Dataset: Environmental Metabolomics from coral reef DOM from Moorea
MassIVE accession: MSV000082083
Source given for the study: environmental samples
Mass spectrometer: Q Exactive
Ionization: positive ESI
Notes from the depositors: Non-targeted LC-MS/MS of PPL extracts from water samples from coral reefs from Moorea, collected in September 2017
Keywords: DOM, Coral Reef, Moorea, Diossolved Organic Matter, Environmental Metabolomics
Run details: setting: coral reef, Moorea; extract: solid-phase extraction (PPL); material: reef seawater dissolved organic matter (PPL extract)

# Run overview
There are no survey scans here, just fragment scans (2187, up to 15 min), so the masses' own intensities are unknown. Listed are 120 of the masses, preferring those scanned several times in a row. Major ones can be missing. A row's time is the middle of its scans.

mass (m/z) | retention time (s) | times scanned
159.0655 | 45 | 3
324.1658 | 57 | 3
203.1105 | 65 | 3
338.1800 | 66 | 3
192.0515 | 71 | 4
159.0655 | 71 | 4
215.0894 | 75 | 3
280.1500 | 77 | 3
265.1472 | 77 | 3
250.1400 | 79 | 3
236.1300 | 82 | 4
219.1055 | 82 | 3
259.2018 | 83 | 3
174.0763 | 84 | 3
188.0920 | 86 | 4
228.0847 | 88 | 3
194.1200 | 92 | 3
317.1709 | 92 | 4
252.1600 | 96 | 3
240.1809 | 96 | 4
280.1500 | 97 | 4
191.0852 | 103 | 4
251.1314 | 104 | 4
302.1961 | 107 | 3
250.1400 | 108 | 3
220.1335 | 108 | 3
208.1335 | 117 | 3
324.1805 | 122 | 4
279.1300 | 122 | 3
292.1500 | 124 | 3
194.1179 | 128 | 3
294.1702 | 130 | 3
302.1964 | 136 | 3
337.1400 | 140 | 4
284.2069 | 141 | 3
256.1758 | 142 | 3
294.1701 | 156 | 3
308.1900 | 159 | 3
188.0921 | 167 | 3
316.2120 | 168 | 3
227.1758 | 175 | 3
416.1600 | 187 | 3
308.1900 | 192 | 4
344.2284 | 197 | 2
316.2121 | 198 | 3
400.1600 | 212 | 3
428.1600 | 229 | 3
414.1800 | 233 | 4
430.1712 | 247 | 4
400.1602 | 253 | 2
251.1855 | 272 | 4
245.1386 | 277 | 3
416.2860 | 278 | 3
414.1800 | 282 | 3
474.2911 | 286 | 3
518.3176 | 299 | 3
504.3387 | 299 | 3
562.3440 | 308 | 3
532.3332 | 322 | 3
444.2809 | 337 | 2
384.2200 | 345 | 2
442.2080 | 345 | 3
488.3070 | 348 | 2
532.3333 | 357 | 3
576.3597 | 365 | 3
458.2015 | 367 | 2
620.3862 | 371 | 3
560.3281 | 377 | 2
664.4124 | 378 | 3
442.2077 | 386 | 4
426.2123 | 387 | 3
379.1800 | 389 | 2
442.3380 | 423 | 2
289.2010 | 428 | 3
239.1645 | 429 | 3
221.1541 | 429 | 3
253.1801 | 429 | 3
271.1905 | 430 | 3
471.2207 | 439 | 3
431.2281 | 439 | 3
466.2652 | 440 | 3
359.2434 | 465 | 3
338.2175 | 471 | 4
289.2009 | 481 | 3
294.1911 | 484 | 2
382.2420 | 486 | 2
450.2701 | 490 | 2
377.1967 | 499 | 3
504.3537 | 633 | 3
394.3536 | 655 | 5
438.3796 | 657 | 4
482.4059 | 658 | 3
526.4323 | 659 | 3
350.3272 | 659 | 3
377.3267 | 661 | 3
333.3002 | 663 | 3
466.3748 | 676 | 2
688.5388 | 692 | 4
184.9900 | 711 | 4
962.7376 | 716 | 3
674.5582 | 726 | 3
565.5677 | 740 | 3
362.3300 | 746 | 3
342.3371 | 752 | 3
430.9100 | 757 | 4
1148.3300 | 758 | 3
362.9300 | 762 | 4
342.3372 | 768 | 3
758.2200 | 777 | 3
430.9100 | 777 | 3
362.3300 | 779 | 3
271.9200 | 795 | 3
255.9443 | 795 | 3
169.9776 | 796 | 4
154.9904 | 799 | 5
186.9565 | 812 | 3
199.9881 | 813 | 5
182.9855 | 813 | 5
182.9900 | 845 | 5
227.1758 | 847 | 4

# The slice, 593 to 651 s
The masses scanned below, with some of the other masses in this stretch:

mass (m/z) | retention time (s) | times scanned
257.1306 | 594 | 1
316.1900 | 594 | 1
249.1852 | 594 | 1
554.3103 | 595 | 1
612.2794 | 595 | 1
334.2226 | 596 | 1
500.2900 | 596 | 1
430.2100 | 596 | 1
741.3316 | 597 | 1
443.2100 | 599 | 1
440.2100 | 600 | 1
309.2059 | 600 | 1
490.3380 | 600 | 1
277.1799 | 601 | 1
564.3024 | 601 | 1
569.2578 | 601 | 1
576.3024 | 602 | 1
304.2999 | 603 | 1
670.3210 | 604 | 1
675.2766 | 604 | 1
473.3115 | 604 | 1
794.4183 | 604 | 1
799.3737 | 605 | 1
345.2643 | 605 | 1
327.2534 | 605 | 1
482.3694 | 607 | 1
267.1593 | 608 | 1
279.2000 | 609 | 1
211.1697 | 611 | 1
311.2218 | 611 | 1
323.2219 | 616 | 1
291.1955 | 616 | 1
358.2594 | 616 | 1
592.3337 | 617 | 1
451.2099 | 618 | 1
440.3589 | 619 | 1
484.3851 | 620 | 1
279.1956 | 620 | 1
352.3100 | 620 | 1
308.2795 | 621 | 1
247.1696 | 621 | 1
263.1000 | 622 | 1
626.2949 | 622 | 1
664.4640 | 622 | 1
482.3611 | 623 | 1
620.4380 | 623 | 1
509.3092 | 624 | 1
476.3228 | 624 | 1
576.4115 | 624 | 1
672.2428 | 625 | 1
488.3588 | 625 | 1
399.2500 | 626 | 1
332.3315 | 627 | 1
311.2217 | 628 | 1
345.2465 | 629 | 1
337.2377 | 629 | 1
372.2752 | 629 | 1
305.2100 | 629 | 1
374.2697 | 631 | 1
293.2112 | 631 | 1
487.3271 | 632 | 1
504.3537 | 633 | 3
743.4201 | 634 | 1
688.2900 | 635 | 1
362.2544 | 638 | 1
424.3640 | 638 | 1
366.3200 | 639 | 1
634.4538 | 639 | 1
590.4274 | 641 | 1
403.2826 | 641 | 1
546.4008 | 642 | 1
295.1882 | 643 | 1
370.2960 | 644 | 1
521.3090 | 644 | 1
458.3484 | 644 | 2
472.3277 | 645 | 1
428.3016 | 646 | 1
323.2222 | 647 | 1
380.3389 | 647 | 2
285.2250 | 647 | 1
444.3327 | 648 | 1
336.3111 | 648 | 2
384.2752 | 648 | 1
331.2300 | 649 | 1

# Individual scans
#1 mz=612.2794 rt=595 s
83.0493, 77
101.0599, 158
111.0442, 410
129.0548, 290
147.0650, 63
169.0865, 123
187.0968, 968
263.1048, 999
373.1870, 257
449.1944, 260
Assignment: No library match. Tentative formulas, best first: C26H47NO13P+ 0.21. Low-mass fragments fit 169.0865 C9H13O3+, 129.0548 C6H9O3+, 111.0442 C6H7O2+, 101.0599 C5H9O2+, 83.0493 C5H7O+.

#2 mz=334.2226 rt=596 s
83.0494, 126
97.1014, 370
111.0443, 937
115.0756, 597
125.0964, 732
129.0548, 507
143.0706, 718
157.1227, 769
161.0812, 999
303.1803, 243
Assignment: Composition C16H32NO6+; not identified further. (p = 1.00). Likely class: Fatty Acyls.
Peak assignments: 83.0494 C5H7O+ | 97.1014 C7H13+ | 111.0443 C6H7O2+ | 115.0756 C6H11O2+ | 125.0964 C8H13O+ | 129.0548 C6H9O3+ | 143.0706 C7H11O3+ | 157.1227 C9H17O2+ | 161.0812 C7H13O4+ | 303.1803 C15H27O6+ loss of CH5N

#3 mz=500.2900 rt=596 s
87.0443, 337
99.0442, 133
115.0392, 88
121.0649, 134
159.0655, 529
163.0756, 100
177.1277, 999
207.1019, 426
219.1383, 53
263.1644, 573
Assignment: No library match. No formula scored well. Low-mass fragments fit 159.0655 C7H11O4+, 121.0649 C8H9O+, 115.0392 C5H7O3+, 99.0442 C5H7O2+, 87.0443 C4H7O2+.

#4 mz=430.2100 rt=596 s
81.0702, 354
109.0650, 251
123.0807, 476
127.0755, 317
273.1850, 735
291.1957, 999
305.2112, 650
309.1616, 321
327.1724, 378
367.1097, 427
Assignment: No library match. No formula scored well. Low-mass fragments fit 127.0755 C7H11O2+, 123.0807 C8H11O+, 109.0650 C7H9O+, 81.0702 C6H9+.

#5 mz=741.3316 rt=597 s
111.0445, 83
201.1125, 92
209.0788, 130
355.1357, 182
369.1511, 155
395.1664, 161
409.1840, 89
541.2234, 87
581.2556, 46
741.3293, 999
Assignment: Likely formula C34H54O16 ([M+Na]+, ion C34H54NaO16+). (p = 0.83). Likely class: Carboxylic acids and derivatives. This ion alone may not settle the call.
Peak assignments: 111.0445 C6H7O2+ | 201.1125 C10H17O4+ | 209.0788 C9H14NaO4+ | 355.1357 C15H24NaO8+ | 409.1840 C19H30NaO8+ | 741.3293 C34H54NaO16+ (precursor)

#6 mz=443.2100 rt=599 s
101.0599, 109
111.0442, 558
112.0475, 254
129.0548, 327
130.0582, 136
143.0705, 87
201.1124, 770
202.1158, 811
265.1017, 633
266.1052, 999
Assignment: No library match. No formula scored well. Low-mass fragments fit 143.0705 C7H11O3+, 129.0548 C6H9O3+, 111.0442 C6H7O2+, 101.0599 C5H9O2+.

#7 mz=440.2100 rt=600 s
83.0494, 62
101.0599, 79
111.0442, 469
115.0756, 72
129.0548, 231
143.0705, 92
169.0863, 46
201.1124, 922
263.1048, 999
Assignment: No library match. No formula scored well. Low-mass fragments fit 143.0705 C7H11O3+, 129.0548 C6H9O3+, 115.0756 C6H11O2+, 111.0442 C6H7O2+, 101.0599 C5H9O2+, 83.0494 C5H7O+.

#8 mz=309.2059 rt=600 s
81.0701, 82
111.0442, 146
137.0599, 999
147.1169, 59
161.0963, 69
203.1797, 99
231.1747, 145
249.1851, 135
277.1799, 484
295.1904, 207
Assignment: Likely formula C18H28O4 ([M+H]+, ion C18H29O4+). (p = 0.80).
Peak assignments: 81.0701 C6H9+ | 111.0442 C6H7O2+ | 137.0599 C8H9O2+ | 147.1169 C11H15+ | 161.0963 C11H13O+ | 203.1797 C15H23+ | 231.1747 C16H23O+ loss of C2H6O3 | 249.1851 C16H25O2+ loss of C2H4O2 | 277.1799 C17H25O3+ loss of CH4O | 295.1904 C17H27O4+ loss of CH2

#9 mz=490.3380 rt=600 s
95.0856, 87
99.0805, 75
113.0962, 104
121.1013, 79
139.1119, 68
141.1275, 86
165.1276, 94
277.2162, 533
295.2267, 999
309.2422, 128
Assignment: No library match. Tentative formulas, best first: C25H48NO8+ 0.65. If C25H48NO8+: assigned product ions: 309.2422 C19H33O3+, 295.2267 C18H31O3+, 165.1276 C11H17O+, 141.1275 C9H17O+, 139.1119 C9H15O+, 121.1013 C9H13+, 113.0962 C7H13O+, 99.0805 C6H11O+, 95.0856 C7H11+.

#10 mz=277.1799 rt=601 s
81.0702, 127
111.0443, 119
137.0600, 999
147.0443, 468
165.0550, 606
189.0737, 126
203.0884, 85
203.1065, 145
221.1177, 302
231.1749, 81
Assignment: Composition C17H25O3+; not identified further. (p = 0.99).
Peak assignments: 81.0702 C6H9+ | 111.0443 C6H7O2+ | 137.0600 C8H9O2+ | 147.0443 C9H7O2+ | 165.0550 C9H9O3+ | 203.1065 C13H15O2+ loss of C4H10O | 221.1177 C13H17O3+ loss of C4H8 | 231.1749 C16H23O+ loss of CH2O2

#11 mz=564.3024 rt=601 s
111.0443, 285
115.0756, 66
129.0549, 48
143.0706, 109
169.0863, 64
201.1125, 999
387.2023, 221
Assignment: Likely formula C26H42O12 ([M+NH4]+, ion C26H46NO12+). (p = 0.98). Likely class: Carboxylic acids and derivatives.
Peak assignments: 111.0443 C6H7O2+ | 115.0756 C6H11O2+ | 129.0549 C6H9O3+ | 143.0706 C7H11O3+ | 169.0863 C9H13O3+ | 201.1125 C10H17O4+ | 387.2023 C19H31O8+

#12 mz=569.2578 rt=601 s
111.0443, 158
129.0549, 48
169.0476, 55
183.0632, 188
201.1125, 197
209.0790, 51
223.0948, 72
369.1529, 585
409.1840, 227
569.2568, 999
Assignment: Elutes with scan 11, and together they fit one molecule, C26H42O12, as [M+NH4]+ there and [M+Na]+ here. That would make the ion C26H42NaO12+.
Peak assignments: 111.0443 C6H7O2+ | 129.0549 C6H9O3+ | 169.0476 C6H10NaO4+ | 183.0632 C7H12NaO4+ | 201.1125 C10H17O4+ | 209.0790 C9H14NaO4+ | 223.0948 C10H16NaO4+ | 369.1529 C16H26NaO8+ | 409.1840 C19H30NaO8+ | 569.2568 C26H42NaO12+ (precursor)

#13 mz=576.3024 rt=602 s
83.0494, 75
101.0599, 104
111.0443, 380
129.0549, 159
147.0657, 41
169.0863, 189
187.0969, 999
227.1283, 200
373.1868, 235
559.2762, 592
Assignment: Likely formula C27H42O12 ([M+NH4]+, ion C27H46NO12+). (p = 0.92).
Peak assignments: 83.0494 C5H7O+ | 101.0599 C5H9O2+ | 111.0443 C6H7O2+ | 129.0549 C6H9O3+ | 147.0657 C6H11O4+ | 169.0863 C9H13O3+ | 187.0969 C9H15O4+ | 227.1283 C12H19O4+ | 373.1868 C18H29O8+ | 559.2762 C27H43O12+ loss of NH3

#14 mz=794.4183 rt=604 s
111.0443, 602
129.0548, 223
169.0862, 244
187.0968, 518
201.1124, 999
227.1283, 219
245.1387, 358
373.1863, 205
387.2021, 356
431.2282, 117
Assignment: Likely formula C37H60O17 ([M+NH4]+, ion C37H64NO17+). (p = 0.90).
Peak assignments: 111.0443 C6H7O2+ | 129.0548 C6H9O3+ | 169.0862 C9H13O3+ | 187.0968 C9H15O4+ | 201.1124 C10H17O4+ | 227.1283 C12H19O4+ | 245.1387 C12H21O5+ | 373.1863 C18H29O8+ | 387.2021 C19H31O8+ | 431.2282 C21H35O9+

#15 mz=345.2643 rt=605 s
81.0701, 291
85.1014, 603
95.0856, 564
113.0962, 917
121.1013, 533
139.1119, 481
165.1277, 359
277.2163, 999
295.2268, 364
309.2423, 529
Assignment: Tentatively the lipid FA 18:1;O3 methyl ester (C19H36O5, [M+H]+). (p = 0.54).
Peak assignments: 81.0701 C6H9+ | 85.1014 C6H13+ | 95.0856 C7H11+ | 113.0962 C7H13O+ | 121.1013 C9H13+ | 139.1119 C9H15O+ | 165.1277 C11H17O+ | 277.2163 C18H29O2+ | 295.2268 C18H31O3+ | 309.2423 C19H33O3+ loss of 2 H2O

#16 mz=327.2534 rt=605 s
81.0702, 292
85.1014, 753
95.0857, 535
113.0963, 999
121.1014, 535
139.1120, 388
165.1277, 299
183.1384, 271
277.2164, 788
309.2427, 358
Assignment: Elutes with scan 15, and the two masses fit one molecule, C19H36O5, as [M+H]+ there and [M+H-H2O]+ here. That would make the ion C19H35O4+.
Peak assignments: 81.0702 C6H9+ | 85.1014 C6H13+ | 95.0857 C7H11+ | 113.0963 C7H13O+ | 121.1014 C9H13+ | 139.1120 C9H15O+ | 165.1277 C11H17O+ | 183.1384 C11H19O2+ | 277.2164 C18H29O2+ | 309.2427 C19H33O3+ loss of H2O

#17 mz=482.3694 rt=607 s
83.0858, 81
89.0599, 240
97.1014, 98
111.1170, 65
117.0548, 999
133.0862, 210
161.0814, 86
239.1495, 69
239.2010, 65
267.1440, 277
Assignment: Likely formula C24H48O8 ([M+NH4]+, ion C24H52NO8+). (p = 0.97).
Peak assignments: 83.0858 C6H11+ | 89.0599 C4H9O2+ | 97.1014 C7H13+ | 111.1170 C8H15+ | 117.0548 C5H9O3+ | 133.0862 C6H13O3+ | 161.0814 C7H13O4+ | 239.1495 C10H23O6+ | 239.2010 C15H27O2+ | 267.1440 C11H23O7+

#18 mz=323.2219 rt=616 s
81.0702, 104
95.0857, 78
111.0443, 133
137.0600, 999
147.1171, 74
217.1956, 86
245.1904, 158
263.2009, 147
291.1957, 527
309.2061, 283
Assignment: Composition C19H31O4+; not identified further. (p = 0.97).
Peak assignments: 81.0702 C6H9+ | 95.0857 C7H11+ | 111.0443 C6H7O2+ | 137.0600 C8H9O2+ | 147.1171 C11H15+ | 217.1956 C16H25+ | 245.1904 C17H25O+ loss of C2H6O3 | 263.2009 C17H27O2+ loss of C2H4O2 | 291.1957 C18H27O3+ loss of CH4O | 309.2061 C18H29O4+ loss of CH2

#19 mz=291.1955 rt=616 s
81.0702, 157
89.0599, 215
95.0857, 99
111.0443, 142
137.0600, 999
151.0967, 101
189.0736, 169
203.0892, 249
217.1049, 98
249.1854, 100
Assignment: Best ion formula, uncertain: C18H27O3+. (p = 0.84).
Peak assignments: 81.0702 C6H9+ | 95.0857 C7H11+ | 111.0443 C6H7O2+ | 137.0600 C8H9O2+ | 249.1854 C16H25O2+ loss of C2H2O

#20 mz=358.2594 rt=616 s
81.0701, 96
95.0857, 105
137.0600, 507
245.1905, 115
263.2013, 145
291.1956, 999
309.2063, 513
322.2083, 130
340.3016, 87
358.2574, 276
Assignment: Likely formula C19H32O5 ([M+NH4]+, ion C19H36NO5+). (p = 0.99).
Peak assignments: 81.0701 C6H9+ | 95.0857 C7H11+ | 137.0600 C8H9O2+ | 245.1905 C17H25O+ | 263.2013 C17H27O2+ | 291.1956 C18H27O3+ | 309.2063 C18H29O4+ | 358.2574 C19H36NO5+ (precursor)

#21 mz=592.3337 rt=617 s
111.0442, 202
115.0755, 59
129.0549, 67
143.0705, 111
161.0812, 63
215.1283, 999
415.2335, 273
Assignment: Composition C28H50NO12+; not identified further. (p = 0.99).
Peak assignments: 111.0442 C6H7O2+ | 115.0755 C6H11O2+ | 129.0549 C6H9O3+ | 143.0705 C7H11O3+ | 161.0812 C7H13O4+ | 215.1283 C11H19O4+ | 415.2335 C21H35O8+

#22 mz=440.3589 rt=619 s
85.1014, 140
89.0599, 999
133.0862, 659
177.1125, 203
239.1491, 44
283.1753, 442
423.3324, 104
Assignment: Likely formula C22H46O7 ([M+NH4]+, ion C22H50NO7+). (p = 0.98). Likely class: Organooxygen compounds.
Peak assignments: 85.1014 C6H13+ | 89.0599 C4H9O2+ | 133.0862 C6H13O3+ | 177.1125 C8H17O4+ | 239.1491 C10H23O6+ | 283.1753 C12H27O7+ | 423.3324 C22H47O7+ loss of NH3
Ranked candidates for C22H46O7 [M+NH4]+: 0.45 CCCCCCCCCCOCCOCCOCCOCCOCCOCCO | 0.06 CC(C)CCCCCCCOCCOCCOCCOCCOCCOCCO | 0.49 something else

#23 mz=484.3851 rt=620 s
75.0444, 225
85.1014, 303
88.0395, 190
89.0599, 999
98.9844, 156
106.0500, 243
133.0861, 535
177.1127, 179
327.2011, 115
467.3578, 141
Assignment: Composition C24H54NO8+; not identified further. (p = 1.00). Likely class: Organooxygen compounds.
Peak assignments: 75.0444 C3H7O2+ | 85.1014 C6H13+ | 89.0599 C4H9O2+ | 133.0861 C6H13O3+ | 177.1127 C8H17O4+ | 327.2011 C14H31O8+ | 467.3578 C24H51O8+ loss of NH3

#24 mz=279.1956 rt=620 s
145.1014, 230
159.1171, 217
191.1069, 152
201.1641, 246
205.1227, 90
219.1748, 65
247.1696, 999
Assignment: Composition C17H27O3+; not identified further. (p = 1.00).
Peak assignments: 145.1014 C11H13+ | 159.1171 C12H15+ | 191.1069 C12H15O2+ loss of C5H12O | 201.1641 C15H21+ loss of C2H6O3 | 205.1227 C13H17O2+ loss of C4H10O | 219.1748 C15H23O+ loss of C2H4O2 | 247.1696 C16H23O2+ loss of CH4O

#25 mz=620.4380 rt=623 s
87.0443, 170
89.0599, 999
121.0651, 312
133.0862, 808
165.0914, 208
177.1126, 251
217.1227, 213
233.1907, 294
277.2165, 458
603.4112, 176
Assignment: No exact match. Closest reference: Nonoxynol-9, CCCCCCCCCc1ccc(OCCOCCOCCOCCOCCOCCOCCOCCOCCO)cc1 ([M+NH4]+ 634.4525), shifted by -14.0157 (-CH2). Likely C32H58O10, observed as [M+NH4]+. Treat the relationship as a lead only.
Peak assignments: 87.0443 C4H7O2+ | 89.0599 C4H9O2+ | 121.0651 C8H9O+ | 133.0862 C6H13O3+ | 165.0914 C10H13O2+ | 177.1126 C8H17O4+ | 233.1907 C16H25O+ | 277.2165 C18H29O2+ | 603.4112 C32H59O10+ loss of NH3

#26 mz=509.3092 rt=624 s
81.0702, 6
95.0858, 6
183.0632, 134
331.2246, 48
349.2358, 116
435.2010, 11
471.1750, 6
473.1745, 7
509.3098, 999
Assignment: Likely formula C26H46O8 ([M+Na]+, ion C26H46NaO8+). (p = 0.93).
Peak assignments: 81.0702 C6H9+ | 95.0858 C7H11+ | 183.0632 C7H12NaO4+ | 331.2246 C19H32NaO3+ | 349.2358 C19H34NaO4+ | 509.3098 C26H46NaO8+ (precursor)

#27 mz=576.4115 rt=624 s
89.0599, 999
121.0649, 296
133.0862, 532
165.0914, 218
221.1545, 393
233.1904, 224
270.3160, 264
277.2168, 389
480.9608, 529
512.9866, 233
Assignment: Composition C30H58NO9+; not identified further. (p = 1.00).
Peak assignments: 89.0599 C4H9O2+ | 121.0649 C8H9O+ | 133.0862 C6H13O3+ | 165.0914 C10H13O2+ | 221.1545 C14H21O2+ | 233.1904 C16H25O+ | 270.3160 C18H40N+ | 277.2168 C18H29O2+

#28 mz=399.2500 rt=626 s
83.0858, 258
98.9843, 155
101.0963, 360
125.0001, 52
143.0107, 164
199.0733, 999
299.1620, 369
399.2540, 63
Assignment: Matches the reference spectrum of Tri(butoxyethyl)phosphate. Formula C18H39O7P, ion [M+H]+, structure CCCCOCCOP(=O)(OCCOCCCC)OCCOCCCC.
Peak assignments: 83.0858 C6H11+ | 98.9843 H4O4P+ | 101.0963 C6H13O+ from *CCOCCCC | 125.0001 C2H6O4P+ | 143.0107 C2H8O5P+ | 199.0733 C6H16O5P+ | 299.1620 C12H28O6P+ from *OP(=O)(OCCOCCCC)OCCOCCCC | 399.2540 C18H40O7P+ (precursor)

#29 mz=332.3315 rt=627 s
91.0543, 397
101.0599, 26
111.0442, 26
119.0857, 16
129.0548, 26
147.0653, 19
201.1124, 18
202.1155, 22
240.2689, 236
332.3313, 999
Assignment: Benzyl-dimethyl-tetradecylammonium, CCCCCCCCCCCCCC[N+](C)(C)Cc1ccccc1 or a close isomer (C23H42N, [M]+). (p = 0.96). Likely class: Benzene and substituted derivatives.
Peak assignments: 91.0543 C7H7+ | 119.0857 C9H11+ | 240.2689 C16H34N+ loss of C7H8 | 332.3313 C23H42N+ (precursor)

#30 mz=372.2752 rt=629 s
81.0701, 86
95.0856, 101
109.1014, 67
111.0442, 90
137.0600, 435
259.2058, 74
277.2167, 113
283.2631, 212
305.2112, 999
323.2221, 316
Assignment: Composition C20H38NO5+; not identified further. (p = 0.99).
Peak assignments: 81.0701 C6H9+ | 95.0856 C7H11+ | 109.1014 C8H13+ | 111.0442 C6H7O2+ | 137.0600 C8H9O2+ | 259.2058 C18H27O+ | 277.2167 C18H29O2+ | 283.2631 C18H35O2+ loss of C2H3NO3 | 305.2112 C19H29O3+ | 323.2221 C19H31O4+

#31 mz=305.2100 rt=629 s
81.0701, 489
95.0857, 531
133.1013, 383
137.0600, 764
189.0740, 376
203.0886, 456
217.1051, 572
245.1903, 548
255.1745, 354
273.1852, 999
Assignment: Composition C19H29O3+; not identified further. (p = 1.00).
Peak assignments: 81.0701 C6H9+ | 95.0857 C7H11+ | 133.1013 C10H13+ | 137.0600 C8H9O2+ | 245.1903 C17H25O+ loss of C2H4O2 | 255.1745 C18H23O+ | 273.1852 C18H25O2+ loss of CH4O

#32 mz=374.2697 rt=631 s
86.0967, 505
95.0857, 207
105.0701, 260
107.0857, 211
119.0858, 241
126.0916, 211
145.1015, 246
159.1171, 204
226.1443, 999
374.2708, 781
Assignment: Likely formula C23H35NO3 ([M+H]+, ion C23H36NO3+). (p = 0.86).
Peak assignments: 86.0967 C5H12N+ | 95.0857 C7H11+ | 105.0701 C8H9+ | 107.0857 C8H11+ | 119.0858 C9H11+ | 126.0916 C7H12NO+ | 145.1015 C11H13+ | 159.1171 C12H15+ | 226.1443 C12H20NO3+ | 374.2708 C23H36NO3+ (precursor)

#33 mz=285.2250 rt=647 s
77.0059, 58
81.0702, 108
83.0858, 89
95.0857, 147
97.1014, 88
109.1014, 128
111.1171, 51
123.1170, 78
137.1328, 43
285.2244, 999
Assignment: Likely formula C17H32OS ([M+H]+, ion C17H33OS+). (p = 0.91).
Peak assignments: 77.0059 C2H5OS+ | 81.0702 C6H9+ | 83.0858 C6H11+ | 95.0857 C7H11+ | 97.1014 C7H13+ | 109.1014 C8H13+ | 111.1171 C8H15+ | 123.1170 C9H15+ | 137.1328 C10H17+ | 285.2244 C17H33OS+ (precursor)

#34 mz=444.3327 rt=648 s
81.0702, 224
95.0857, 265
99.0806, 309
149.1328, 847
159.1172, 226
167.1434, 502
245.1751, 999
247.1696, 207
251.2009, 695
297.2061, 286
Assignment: Composition C24H46NO6+; not identified further. A better scan would help confirm this. (p = 0.95).
Peak assignments: 81.0702 C6H9+ | 95.0857 C7H11+ | 99.0806 C6H11O+ | 149.1328 C11H17+ | 159.1172 C12H15+ | 167.1434 C11H19O+ | 245.1751 C13H25O4+ | 251.2009 C16H27O2+ | 297.2061 C17H29O4+

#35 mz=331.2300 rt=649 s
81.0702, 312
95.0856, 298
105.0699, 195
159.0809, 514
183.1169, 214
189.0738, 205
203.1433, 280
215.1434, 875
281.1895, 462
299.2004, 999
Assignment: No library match. No formula scored well. Low-mass fragments fit 105.0699 C8H9+, 95.0856 C7H11+, 81.0702 C6H9+.

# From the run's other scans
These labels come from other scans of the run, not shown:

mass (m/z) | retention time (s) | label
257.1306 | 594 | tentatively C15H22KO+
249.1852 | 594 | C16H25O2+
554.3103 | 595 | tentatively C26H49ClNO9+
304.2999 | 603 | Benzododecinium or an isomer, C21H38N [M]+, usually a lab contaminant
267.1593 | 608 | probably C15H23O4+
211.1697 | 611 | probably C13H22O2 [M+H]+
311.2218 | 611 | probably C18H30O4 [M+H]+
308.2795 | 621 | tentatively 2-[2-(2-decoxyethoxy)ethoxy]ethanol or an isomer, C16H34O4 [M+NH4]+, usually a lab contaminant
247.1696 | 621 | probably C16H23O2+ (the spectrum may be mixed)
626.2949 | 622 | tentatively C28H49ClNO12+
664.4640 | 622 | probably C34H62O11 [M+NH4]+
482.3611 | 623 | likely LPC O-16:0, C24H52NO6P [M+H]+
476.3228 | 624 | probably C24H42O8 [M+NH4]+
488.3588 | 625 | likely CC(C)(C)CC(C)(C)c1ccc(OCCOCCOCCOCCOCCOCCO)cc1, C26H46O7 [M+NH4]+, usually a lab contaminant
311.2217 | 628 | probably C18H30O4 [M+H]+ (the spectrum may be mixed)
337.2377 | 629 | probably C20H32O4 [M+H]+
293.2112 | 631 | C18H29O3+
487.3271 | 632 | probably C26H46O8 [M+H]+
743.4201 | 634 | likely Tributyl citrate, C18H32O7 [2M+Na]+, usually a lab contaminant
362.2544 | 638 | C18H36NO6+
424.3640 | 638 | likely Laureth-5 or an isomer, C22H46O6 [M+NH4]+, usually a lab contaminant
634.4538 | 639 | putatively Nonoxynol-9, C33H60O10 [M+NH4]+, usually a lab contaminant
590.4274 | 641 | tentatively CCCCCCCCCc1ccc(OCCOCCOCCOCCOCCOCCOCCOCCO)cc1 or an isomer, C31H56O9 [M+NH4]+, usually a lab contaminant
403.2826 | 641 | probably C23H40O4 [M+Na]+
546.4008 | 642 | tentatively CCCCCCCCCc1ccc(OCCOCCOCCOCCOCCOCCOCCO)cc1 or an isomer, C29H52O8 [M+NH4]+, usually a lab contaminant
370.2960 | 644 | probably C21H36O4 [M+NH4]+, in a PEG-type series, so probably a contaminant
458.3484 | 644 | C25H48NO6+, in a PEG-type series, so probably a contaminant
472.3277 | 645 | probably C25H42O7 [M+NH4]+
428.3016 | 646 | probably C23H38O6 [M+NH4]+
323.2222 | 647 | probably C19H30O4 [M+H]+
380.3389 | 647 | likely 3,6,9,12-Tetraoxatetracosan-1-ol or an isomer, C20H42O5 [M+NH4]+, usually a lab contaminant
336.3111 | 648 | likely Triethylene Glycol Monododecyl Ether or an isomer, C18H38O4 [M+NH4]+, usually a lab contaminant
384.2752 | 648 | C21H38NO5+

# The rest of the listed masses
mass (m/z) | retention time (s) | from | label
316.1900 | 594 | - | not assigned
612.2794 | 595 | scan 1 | not assigned
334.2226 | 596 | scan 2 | C16H32NO6+
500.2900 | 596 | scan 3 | not assigned
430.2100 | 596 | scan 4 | not assigned
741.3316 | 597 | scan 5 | probably C34H54O16 [M+Na]+
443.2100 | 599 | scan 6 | not assigned
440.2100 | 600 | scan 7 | not assigned
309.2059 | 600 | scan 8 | probably C18H28O4 [M+H]+
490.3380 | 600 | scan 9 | not assigned
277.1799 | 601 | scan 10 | C17H25O3+
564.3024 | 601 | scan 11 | probably C26H42O12 [M+NH4]+
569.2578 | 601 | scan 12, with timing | probably [M+Na]+ of the molecule that gives 564.3024 (C26H42O12)
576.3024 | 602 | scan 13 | probably C27H42O12 [M+NH4]+
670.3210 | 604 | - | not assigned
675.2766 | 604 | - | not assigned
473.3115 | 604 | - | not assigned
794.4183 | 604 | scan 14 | probably C37H60O17 [M+NH4]+
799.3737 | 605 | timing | probably [M+Na]+ of the molecule that gives 794.4183 (C37H60O17)
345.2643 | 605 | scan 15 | tentatively FA 18:1;O3 methyl ester, C19H36O5 [M+H]+
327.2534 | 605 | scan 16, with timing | probably [M+H-H2O]+ of the molecule that gives 345.2643 (tentatively FA 18:1;O3 methyl ester)
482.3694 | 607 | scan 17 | probably C24H48O8 [M+NH4]+
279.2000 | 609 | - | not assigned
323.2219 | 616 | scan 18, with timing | probably [M+H-H2O]+ of the molecule that gives 358.2594 (C19H32O5)
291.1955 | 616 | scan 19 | tentatively C18H27O3+
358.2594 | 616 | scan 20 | probably C19H32O5 [M+NH4]+
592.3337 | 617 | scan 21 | C28H50NO12+
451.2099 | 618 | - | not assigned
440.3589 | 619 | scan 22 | probably C22H46O7 [M+NH4]+
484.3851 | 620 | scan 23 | C24H54NO8+
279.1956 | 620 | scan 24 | C17H27O3+
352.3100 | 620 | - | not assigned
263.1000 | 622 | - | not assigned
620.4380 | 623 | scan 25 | probably C32H58O10 [M+NH4]+
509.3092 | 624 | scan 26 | probably C26H46O8 [M+Na]+
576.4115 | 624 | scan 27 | C30H58NO9+
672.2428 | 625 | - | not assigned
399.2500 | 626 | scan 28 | putatively Tri(butoxyethyl)phosphate, C18H39O7P [M+H]+, usually a lab contaminant
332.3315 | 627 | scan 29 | Benzyl-dimethyl-tetradecylammonium or an isomer, C23H42N [M]+, usually a lab contaminant
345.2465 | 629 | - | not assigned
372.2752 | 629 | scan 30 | C20H38NO5+
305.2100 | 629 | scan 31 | C19H29O3+
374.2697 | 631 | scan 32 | probably C23H35NO3 [M+H]+
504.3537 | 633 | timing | probably [M+NH4]+ of the molecule that gives 487.3271 (C26H46O8)
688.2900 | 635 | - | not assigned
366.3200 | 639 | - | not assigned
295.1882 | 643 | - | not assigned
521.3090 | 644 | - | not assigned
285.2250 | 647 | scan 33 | probably C17H32OS [M+H]+
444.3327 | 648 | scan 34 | probably C24H46NO6+
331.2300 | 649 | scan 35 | not assigned

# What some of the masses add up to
- At 601 s, 2 masses probably come from one molecule, C26H42O12: 564.3024 [M+NH4]+ and 569.2578 [M+Na]+.
- At 604 s, 2 masses probably come from one molecule, C37H60O17: 794.4183 [M+NH4]+ and 799.3737 [M+Na]+.
- At 605 s, 2 masses probably come from one molecule, tentatively FA 18:1;O3 methyl ester (C19H36O5): 345.2643 [M+H]+ and 327.2534 [M+H-H2O]+.
- At 616 s, 2 masses probably come from one molecule, C19H32O5: 358.2594 [M+NH4]+ and 323.2219 [M+H-H2O]+.
- At 632 s, 2 masses probably come from one molecule, C26H46O8: 487.3271 [M+H]+ and 504.3537 [M+NH4]+.